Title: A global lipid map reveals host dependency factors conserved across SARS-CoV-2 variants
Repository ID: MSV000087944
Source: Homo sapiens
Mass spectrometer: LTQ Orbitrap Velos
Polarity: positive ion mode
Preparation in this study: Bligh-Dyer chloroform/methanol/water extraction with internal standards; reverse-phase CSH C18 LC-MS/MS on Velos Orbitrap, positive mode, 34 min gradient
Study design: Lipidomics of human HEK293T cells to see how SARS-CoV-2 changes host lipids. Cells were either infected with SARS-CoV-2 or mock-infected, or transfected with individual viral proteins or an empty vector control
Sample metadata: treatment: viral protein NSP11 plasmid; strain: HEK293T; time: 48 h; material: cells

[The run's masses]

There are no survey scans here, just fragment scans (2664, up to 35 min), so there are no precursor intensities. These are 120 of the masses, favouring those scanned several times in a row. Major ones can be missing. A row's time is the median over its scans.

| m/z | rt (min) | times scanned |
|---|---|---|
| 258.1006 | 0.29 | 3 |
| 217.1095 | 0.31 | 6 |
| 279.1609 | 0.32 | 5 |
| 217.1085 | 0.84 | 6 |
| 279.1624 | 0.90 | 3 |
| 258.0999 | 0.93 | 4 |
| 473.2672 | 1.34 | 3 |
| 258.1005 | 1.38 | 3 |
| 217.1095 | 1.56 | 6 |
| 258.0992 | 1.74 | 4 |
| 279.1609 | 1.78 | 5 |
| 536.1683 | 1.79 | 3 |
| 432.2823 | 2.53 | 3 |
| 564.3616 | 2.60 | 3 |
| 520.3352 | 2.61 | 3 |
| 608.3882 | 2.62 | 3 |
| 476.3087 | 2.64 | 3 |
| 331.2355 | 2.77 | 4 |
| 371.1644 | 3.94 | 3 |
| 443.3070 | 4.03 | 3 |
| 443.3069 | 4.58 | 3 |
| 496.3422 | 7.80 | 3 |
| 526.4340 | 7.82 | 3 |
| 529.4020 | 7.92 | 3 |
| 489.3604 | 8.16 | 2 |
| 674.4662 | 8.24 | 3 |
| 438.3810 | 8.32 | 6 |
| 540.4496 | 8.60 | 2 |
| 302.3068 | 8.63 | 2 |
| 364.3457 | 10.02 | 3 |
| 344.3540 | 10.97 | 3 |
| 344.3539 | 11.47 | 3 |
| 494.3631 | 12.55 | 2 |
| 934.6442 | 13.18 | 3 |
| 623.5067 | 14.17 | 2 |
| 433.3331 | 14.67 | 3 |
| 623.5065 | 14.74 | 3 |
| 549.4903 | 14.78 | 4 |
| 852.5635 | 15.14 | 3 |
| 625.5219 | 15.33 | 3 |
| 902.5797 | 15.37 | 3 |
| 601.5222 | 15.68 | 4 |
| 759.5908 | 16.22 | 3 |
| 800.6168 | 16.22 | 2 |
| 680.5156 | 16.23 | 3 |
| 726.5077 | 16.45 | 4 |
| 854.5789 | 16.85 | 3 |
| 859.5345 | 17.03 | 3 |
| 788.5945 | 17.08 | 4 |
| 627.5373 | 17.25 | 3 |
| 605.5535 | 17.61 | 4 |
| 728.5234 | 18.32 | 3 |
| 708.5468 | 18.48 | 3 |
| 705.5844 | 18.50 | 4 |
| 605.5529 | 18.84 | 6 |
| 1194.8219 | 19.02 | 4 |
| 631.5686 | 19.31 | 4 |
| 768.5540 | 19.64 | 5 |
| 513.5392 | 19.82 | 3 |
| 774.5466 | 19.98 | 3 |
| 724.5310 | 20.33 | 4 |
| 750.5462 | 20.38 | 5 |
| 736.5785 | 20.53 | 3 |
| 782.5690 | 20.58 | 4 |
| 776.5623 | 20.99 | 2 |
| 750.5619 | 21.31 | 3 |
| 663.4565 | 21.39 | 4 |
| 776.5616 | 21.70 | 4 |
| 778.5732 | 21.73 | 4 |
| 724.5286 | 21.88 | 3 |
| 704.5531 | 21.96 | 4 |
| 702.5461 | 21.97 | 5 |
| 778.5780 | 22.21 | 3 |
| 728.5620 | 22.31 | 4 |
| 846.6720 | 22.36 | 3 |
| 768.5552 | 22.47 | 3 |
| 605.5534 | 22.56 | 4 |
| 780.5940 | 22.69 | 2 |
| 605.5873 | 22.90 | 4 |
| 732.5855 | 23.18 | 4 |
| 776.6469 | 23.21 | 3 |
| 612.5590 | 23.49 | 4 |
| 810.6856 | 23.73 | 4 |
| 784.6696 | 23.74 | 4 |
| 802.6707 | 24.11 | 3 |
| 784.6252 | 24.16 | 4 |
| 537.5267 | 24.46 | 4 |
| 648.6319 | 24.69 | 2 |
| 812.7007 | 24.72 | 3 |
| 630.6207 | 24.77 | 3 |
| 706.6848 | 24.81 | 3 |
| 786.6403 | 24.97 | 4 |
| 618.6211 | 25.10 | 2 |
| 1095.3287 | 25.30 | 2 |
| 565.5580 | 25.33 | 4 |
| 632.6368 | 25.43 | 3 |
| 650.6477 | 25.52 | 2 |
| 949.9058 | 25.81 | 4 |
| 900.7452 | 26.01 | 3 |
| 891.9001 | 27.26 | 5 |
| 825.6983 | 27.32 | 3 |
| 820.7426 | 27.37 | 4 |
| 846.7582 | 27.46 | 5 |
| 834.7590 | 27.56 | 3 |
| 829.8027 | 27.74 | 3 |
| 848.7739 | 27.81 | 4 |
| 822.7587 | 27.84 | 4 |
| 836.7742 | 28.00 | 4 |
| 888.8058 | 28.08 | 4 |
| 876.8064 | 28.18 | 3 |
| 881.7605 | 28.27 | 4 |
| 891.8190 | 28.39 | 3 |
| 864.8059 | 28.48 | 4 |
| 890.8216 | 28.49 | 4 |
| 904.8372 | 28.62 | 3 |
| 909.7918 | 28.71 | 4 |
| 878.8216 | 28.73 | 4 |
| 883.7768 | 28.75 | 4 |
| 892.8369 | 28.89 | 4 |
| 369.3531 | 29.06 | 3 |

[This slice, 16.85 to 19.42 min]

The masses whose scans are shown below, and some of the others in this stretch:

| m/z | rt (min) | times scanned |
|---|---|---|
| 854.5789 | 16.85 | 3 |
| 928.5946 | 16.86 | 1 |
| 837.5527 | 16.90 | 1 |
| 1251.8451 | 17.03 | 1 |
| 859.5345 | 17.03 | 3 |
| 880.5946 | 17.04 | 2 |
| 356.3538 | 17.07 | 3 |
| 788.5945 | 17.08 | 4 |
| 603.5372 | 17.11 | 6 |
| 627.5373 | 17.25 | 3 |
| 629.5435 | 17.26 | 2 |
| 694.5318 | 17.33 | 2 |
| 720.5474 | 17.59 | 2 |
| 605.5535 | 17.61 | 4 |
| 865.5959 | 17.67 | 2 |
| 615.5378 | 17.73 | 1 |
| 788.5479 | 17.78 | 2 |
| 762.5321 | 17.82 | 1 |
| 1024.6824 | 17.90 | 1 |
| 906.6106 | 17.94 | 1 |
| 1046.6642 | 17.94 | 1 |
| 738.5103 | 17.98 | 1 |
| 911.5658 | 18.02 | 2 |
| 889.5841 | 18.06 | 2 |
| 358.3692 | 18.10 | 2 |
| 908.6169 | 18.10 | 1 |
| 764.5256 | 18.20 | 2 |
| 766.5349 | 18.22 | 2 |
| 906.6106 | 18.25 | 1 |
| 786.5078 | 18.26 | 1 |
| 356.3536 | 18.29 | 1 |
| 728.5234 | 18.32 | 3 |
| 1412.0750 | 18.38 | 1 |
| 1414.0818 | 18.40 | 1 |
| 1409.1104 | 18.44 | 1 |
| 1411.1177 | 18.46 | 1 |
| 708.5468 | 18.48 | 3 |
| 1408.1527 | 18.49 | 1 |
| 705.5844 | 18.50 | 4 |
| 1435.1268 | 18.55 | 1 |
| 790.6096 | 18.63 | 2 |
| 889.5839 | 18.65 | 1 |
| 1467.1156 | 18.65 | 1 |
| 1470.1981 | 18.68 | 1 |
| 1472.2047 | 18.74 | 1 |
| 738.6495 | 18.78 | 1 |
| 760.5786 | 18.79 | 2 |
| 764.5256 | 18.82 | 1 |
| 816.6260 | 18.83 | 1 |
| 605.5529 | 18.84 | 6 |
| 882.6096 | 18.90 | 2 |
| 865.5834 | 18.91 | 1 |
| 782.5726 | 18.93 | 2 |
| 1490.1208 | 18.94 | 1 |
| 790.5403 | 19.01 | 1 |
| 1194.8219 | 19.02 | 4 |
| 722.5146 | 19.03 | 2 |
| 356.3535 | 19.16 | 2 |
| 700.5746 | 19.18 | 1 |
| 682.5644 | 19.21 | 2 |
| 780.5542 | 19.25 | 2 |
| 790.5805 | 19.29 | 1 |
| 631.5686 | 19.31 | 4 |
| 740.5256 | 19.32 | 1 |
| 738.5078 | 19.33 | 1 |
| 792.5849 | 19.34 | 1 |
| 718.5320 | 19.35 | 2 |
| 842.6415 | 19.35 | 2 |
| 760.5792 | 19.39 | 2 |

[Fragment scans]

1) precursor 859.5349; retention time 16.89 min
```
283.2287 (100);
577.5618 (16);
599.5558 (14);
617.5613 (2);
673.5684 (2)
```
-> A weak lead: PI 34:1, C43H81O13P, [M+Na]+. This scan alone may not settle the call.
Peak assignments: 283.2287 = C17H31O3+

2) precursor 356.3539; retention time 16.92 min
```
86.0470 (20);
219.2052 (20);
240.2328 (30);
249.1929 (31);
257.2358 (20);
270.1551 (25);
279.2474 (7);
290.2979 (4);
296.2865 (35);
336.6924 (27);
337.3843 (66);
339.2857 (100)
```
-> Composition C22H46NO2+; not identified further. Some main peaks are unassigned, so the spectrum may be mixed.

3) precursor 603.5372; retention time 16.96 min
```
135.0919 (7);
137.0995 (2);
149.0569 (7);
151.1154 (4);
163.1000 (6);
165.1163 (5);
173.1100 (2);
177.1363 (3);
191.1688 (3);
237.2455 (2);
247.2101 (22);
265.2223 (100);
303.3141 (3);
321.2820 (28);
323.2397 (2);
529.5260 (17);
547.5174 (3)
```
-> Composition C39H71O4+; not identified further. This scan alone may not settle the call. Some main peaks are unassigned, so the spectrum may be mixed.

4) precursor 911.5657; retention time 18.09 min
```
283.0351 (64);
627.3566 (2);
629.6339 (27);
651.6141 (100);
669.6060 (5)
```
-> Ion formula probably C47H85NaO13P+. This scan alone may not settle the call.

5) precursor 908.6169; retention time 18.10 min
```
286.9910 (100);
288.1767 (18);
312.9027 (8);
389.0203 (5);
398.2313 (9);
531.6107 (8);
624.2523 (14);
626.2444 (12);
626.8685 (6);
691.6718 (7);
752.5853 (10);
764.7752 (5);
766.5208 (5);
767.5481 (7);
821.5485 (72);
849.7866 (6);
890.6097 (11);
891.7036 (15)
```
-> Ion formula probably C47H89NO13P+. The selected precursor is its M+2 isotope peak.

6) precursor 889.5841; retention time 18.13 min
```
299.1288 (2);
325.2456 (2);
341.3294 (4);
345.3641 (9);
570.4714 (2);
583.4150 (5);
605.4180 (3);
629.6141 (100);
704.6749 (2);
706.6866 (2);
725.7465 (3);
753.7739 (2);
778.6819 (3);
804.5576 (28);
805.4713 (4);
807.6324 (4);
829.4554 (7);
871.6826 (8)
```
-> Ion formula probably C47H86O13P+. This scan alone may not settle the call.

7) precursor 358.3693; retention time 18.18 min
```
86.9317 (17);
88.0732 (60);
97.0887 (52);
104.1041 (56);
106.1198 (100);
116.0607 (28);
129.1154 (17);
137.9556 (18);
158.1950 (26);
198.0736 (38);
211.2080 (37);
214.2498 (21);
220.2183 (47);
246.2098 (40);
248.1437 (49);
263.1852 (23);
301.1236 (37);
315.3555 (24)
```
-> Ion formula probably C22H48NO2+. Some main peaks are unassigned, so the spectrum may be mixed.

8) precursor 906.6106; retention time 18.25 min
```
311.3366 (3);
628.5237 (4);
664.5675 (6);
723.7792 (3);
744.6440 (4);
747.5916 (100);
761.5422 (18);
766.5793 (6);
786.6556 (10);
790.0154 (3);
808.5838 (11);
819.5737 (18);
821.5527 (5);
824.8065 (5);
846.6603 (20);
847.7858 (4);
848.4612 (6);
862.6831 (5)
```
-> A weak lead: PI 38:3, C47H85O13P, [M+NH4]+. This scan alone may not settle the call.
Peak assignments: 766.5793 = C44H81NO7P+; 747.5916 = C42H84O8P+; 664.5675 = C37H79NO6P+

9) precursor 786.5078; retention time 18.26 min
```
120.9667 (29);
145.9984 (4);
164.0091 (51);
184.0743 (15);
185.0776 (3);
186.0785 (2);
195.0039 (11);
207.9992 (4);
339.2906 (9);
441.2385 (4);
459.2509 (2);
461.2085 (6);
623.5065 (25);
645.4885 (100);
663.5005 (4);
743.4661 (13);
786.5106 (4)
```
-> Ion formula probably C43H74NNaO8P+.
Peak assignments: 786.5106 = C43H74NNaO8P+ (precursor); 743.4661 = C41H69NaO8P+ (loss of C2H5N); 645.4885 = C41H66NaO4+; 623.5065 = C41H67O4+; 461.2085 = C23H35NaO6P+; 339.2906 = C21H39O3+; 195.0039 = C3H9NaO6P+; 164.0091 = C2H8NNaO4P+

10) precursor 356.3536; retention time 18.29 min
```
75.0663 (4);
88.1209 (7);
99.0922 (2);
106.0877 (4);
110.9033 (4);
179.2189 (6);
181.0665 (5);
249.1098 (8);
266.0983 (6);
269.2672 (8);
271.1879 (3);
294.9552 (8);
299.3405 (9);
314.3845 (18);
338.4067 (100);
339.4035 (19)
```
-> Ion formula probably C22H46NO2+. Some main peaks are unassigned, so the spectrum may be mixed.

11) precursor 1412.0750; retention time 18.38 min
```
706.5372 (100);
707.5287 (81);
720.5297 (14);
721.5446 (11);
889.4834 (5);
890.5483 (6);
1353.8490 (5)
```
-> Ion formula probably C76H153N2O16P2+. This ion alone may not settle the call. Some main peaks are unassigned, so the spectrum may be mixed.

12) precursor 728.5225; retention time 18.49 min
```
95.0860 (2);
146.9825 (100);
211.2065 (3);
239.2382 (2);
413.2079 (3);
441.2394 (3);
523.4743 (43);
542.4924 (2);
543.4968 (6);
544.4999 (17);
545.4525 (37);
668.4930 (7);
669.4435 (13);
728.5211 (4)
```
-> Likely formula C38H76NO8P ([M+Na]+, ion C38H76NNaO8P+).
Peak assignments: 728.5211 = C38H76NNaO8P+ (precursor); 523.4743 = C33H63O4+; 146.9825 = C2H5NaO4P+

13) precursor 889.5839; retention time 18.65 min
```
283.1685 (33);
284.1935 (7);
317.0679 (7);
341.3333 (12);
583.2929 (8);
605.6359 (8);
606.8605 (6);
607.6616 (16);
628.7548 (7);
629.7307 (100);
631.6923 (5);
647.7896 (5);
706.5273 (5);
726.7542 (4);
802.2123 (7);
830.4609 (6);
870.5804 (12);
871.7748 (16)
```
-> Ion formula probably C47H86O13P+. This scan alone may not settle the call. Some main peaks are unassigned, so the spectrum may be mixed.

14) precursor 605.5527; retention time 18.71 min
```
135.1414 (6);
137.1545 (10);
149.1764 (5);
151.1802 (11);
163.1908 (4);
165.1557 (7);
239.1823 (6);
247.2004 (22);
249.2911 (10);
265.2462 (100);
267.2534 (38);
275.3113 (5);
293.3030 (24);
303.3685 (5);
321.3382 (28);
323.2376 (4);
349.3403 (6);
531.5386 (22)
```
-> Ion formula probably C39H73O4+. This scan alone may not settle the call. Some main peaks are unassigned, so the spectrum may be mixed.

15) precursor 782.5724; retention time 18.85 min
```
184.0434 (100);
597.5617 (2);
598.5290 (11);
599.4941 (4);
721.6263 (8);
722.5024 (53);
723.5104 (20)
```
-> Ion formula probably C44H81NO8P+.

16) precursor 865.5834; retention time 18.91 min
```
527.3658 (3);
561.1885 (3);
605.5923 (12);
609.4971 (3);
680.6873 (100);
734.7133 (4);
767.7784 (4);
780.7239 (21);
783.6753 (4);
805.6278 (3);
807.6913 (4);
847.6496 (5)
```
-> Ion formula probably C45H86O13P+. This ion alone may not settle the call. Some main peaks are unassigned, so the spectrum may be mixed.

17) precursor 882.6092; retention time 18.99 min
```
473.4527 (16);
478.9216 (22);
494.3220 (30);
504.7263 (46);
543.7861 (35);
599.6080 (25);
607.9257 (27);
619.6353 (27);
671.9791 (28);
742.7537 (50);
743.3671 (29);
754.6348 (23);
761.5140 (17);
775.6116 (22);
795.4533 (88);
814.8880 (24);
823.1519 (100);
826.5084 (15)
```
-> Ion formula probably C45H89NO13P+. This ion alone may not settle the call. Some main peaks are unassigned, so the spectrum may be mixed.

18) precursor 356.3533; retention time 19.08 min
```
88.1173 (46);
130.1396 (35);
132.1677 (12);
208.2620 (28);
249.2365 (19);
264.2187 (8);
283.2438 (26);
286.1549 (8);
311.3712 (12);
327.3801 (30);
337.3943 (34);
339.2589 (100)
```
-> Composition C22H46NO2+; not identified further. This scan alone may not settle the call. Some main peaks are unassigned, so the spectrum may be mixed.

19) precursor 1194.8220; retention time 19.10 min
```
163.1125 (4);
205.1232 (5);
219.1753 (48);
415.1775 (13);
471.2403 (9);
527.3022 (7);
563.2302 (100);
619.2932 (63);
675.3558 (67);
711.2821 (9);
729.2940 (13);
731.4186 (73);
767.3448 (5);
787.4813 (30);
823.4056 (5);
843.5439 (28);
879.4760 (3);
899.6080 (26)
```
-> Ion formula probably C73H112NO12+.
Peak assignments: 899.6080 = C56H83O9+; 843.5439 = C52H75O9+; 787.4813 = C48H67O9+; 731.4186 = C44H59O9+; 729.2940 = C41H45O12+; 675.3558 = C40H51O9+; 471.2403 = C27H35O7+; 415.1775 = C23H27O7+; 219.1753 = C15H23O+; 205.1232 = C13H17O2+

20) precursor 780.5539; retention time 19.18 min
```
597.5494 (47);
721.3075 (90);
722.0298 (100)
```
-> Ion formula probably C42H80NNaO8P+. Some main peaks are unassigned, so the spectrum may be mixed.

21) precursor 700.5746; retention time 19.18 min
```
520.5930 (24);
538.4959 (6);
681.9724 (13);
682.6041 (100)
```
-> Ion formula probably C40H78NO8+. Some main peaks are unassigned, so the spectrum may be mixed.

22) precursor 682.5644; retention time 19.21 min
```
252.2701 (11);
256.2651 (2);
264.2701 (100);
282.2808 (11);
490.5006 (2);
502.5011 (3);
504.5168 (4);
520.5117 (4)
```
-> Likely the lipid HexCer 34:1;O2 (C40H77NO8, [M+H-H2O]+).
Peak assignments: 504.5168 = C34H66NO+; 282.2808 = C18H36NO+; 264.2701 = C18H34N+; 252.2701 = C17H34N+

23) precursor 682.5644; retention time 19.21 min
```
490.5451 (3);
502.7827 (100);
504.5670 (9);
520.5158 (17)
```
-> Reads as inorganic or metal-containing ion. This scan alone may not settle the call.

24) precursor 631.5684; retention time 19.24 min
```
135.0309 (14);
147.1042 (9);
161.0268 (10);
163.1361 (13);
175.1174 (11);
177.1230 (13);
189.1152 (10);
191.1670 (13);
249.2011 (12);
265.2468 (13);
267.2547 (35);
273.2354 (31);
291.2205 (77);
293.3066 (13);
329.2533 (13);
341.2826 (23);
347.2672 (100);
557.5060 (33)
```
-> Ion formula probably C41H75O4+. This scan alone may not settle the call. Some main peaks are unassigned, so the spectrum may be mixed.

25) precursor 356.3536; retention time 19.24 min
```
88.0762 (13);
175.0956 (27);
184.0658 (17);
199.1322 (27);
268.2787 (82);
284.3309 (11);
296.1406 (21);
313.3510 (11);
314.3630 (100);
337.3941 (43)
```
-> Ion formula probably C22H46NO2+. Some main peaks are unassigned, so the spectrum may be mixed.

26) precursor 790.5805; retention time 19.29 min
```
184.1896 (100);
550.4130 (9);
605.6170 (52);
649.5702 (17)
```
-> Ion formula probably C46H81NO7P+. This scan alone may not settle the call. Some main peaks are unassigned, so the spectrum may be mixed.

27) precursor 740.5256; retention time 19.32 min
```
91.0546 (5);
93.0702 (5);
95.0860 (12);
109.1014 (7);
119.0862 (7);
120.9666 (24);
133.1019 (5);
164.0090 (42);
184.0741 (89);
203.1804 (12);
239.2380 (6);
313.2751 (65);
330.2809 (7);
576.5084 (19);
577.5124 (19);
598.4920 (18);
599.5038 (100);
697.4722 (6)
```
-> Composition C41H75NO8P+; not identified further.
Peak assignments: 330.2809 = C22H36NO+; 313.2751 = C19H37O3+; 239.2380 = C16H31O+; 203.1804 = C15H23+; 184.0741 = C5H15NO4P+; 133.1019 = C10H13+; 119.0862 = C9H11+; 109.1014 = C8H13+; 95.0860 = C7H11+; 93.0702 = C7H9+; 91.0546 = C7H7+

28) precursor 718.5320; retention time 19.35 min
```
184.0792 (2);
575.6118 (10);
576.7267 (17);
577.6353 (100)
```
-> Ion formula probably C39H75NO8P+. The selected precursor is its M+2 isotope peak.

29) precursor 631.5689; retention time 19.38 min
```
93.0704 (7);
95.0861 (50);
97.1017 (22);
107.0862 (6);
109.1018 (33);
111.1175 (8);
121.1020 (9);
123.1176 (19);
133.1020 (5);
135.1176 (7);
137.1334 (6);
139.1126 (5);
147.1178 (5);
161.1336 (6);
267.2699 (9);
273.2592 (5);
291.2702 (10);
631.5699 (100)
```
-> Likely formula C41H76O5 ([M+H-H2O]+, ion C41H75O4+).
Peak assignments: 631.5699 = C41H75O4+ (precursor); 291.2702 = C20H35O+; 273.2592 = C20H33+; 267.2699 = C18H35O+; 161.1336 = C12H17+; 147.1178 = C11H15+; 139.1126 = C9H15O+; 137.1334 = C10H17+; 135.1176 = C10H15+; 133.1020 = C10H13+; 123.1176 = C9H15+; 121.1020 = C9H13+; 111.1175 = C8H15+; 109.1018 = C8H13+; 107.0862 = C8H11+; 97.1017 = C7H13+; 95.0861 = C7H11+; 93.0704 = C7H9+

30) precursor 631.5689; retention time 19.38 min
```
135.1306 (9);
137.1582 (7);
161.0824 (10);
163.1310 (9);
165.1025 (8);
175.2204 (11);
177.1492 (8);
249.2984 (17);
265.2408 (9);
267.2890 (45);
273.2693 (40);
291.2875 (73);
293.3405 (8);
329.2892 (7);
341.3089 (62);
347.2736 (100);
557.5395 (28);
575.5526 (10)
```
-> Composition C41H75O4+; not identified further. This scan alone may not settle the call. Some main peaks are unassigned, so the spectrum may be mixed.

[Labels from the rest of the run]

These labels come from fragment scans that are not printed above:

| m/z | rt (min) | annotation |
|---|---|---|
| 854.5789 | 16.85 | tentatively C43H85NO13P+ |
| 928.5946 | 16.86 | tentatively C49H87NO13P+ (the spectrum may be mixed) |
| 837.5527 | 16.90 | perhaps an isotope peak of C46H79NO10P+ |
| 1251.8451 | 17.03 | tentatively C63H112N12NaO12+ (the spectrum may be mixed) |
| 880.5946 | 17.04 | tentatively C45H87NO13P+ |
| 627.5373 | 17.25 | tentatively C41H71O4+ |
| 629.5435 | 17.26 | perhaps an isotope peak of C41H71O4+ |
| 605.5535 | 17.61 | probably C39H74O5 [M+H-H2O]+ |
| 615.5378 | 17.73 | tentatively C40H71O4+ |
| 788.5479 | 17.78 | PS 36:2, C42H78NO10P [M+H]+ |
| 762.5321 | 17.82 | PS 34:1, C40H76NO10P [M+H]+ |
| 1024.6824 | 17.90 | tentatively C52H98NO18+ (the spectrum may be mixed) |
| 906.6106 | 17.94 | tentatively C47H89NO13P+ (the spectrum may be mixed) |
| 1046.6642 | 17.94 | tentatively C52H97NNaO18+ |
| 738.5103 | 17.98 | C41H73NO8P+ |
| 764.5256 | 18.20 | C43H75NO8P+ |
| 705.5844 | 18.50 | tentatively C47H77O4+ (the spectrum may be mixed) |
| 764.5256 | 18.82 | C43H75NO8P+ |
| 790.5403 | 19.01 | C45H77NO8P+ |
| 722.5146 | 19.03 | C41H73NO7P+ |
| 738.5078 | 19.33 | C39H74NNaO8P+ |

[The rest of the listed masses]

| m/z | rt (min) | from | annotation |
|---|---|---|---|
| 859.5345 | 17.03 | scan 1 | tentatively PI 34:1, C43H81O13P [M+Na]+ |
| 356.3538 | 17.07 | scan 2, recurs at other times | probably C22H46NO2+ (the spectrum may be mixed) (perhaps background, or a peak's tail) |
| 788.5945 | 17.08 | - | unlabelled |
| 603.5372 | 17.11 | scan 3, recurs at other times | probably C39H71O4+ (the spectrum may be mixed) (perhaps background, or a peak's tail) |
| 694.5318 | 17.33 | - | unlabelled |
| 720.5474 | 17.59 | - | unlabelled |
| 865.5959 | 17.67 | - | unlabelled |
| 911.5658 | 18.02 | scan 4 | tentatively C47H85NaO13P+ |
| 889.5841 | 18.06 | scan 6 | tentatively C47H86O13P+ |
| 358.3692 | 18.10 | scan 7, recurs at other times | tentatively C22H48NO2+ (the spectrum may be mixed) (perhaps background, or a peak's tail) |
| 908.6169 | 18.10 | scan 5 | perhaps an isotope peak of C47H89NO13P+ |
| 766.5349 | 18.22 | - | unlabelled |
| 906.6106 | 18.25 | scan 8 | tentatively PI 38:3, C47H85O13P [M+NH4]+ |
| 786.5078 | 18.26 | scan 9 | tentatively C43H74NNaO8P+ |
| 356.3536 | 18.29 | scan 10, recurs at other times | tentatively C22H46NO2+ (the spectrum may be mixed) (perhaps background, or a peak's tail) |
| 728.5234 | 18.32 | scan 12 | probably C38H76NO8P [M+Na]+ |
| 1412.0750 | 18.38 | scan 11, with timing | probably [2M+H]+ of the molecule that gives 728.5234 (C38H76NO8P) |
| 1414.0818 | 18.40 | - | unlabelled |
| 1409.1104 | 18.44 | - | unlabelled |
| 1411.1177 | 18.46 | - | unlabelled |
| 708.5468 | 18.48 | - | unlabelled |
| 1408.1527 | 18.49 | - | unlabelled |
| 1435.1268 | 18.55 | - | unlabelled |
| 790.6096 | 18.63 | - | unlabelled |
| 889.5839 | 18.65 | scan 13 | tentatively C47H86O13P+ (the spectrum may be mixed) |
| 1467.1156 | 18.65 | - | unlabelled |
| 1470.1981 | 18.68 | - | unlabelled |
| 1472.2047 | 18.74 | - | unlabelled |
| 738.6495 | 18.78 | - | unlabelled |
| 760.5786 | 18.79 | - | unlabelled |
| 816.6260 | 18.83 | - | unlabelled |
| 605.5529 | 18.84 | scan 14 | tentatively C39H73O4+ (the spectrum may be mixed) |
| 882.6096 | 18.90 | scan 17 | tentatively C45H89NO13P+ (the spectrum may be mixed) |
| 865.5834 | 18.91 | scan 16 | tentatively C45H86O13P+ (the spectrum may be mixed) |
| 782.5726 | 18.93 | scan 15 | tentatively C44H81NO8P+ |
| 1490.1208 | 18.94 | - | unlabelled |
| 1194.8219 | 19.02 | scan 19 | tentatively C73H112NO12+ |
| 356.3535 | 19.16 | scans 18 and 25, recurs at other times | probably C22H46NO2+ (the spectrum may be mixed) (perhaps background, or a peak's tail) |
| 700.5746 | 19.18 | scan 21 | tentatively C40H78NO8+ (the spectrum may be mixed) |
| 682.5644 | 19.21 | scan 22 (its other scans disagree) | likely HexCer 34:1;O2, C40H77NO8 [M+H-H2O]+ |
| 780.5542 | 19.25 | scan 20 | tentatively C42H80NNaO8P+ (the spectrum may be mixed) |
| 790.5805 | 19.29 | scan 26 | tentatively C46H81NO7P+ (the spectrum may be mixed) |
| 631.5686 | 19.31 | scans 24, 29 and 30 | probably C41H76O5 [M+H-H2O]+ |
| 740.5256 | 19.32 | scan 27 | C41H75NO8P+ |
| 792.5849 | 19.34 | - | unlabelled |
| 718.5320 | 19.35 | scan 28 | perhaps an isotope peak of C39H75NO8P+ |
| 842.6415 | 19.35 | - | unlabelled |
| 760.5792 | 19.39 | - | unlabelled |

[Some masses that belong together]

- At 18.32 min, 2 masses probably come from one molecule, C38H76NO8P: 728.5234 [M+Na]+ and 1412.0750 [2M+H]+.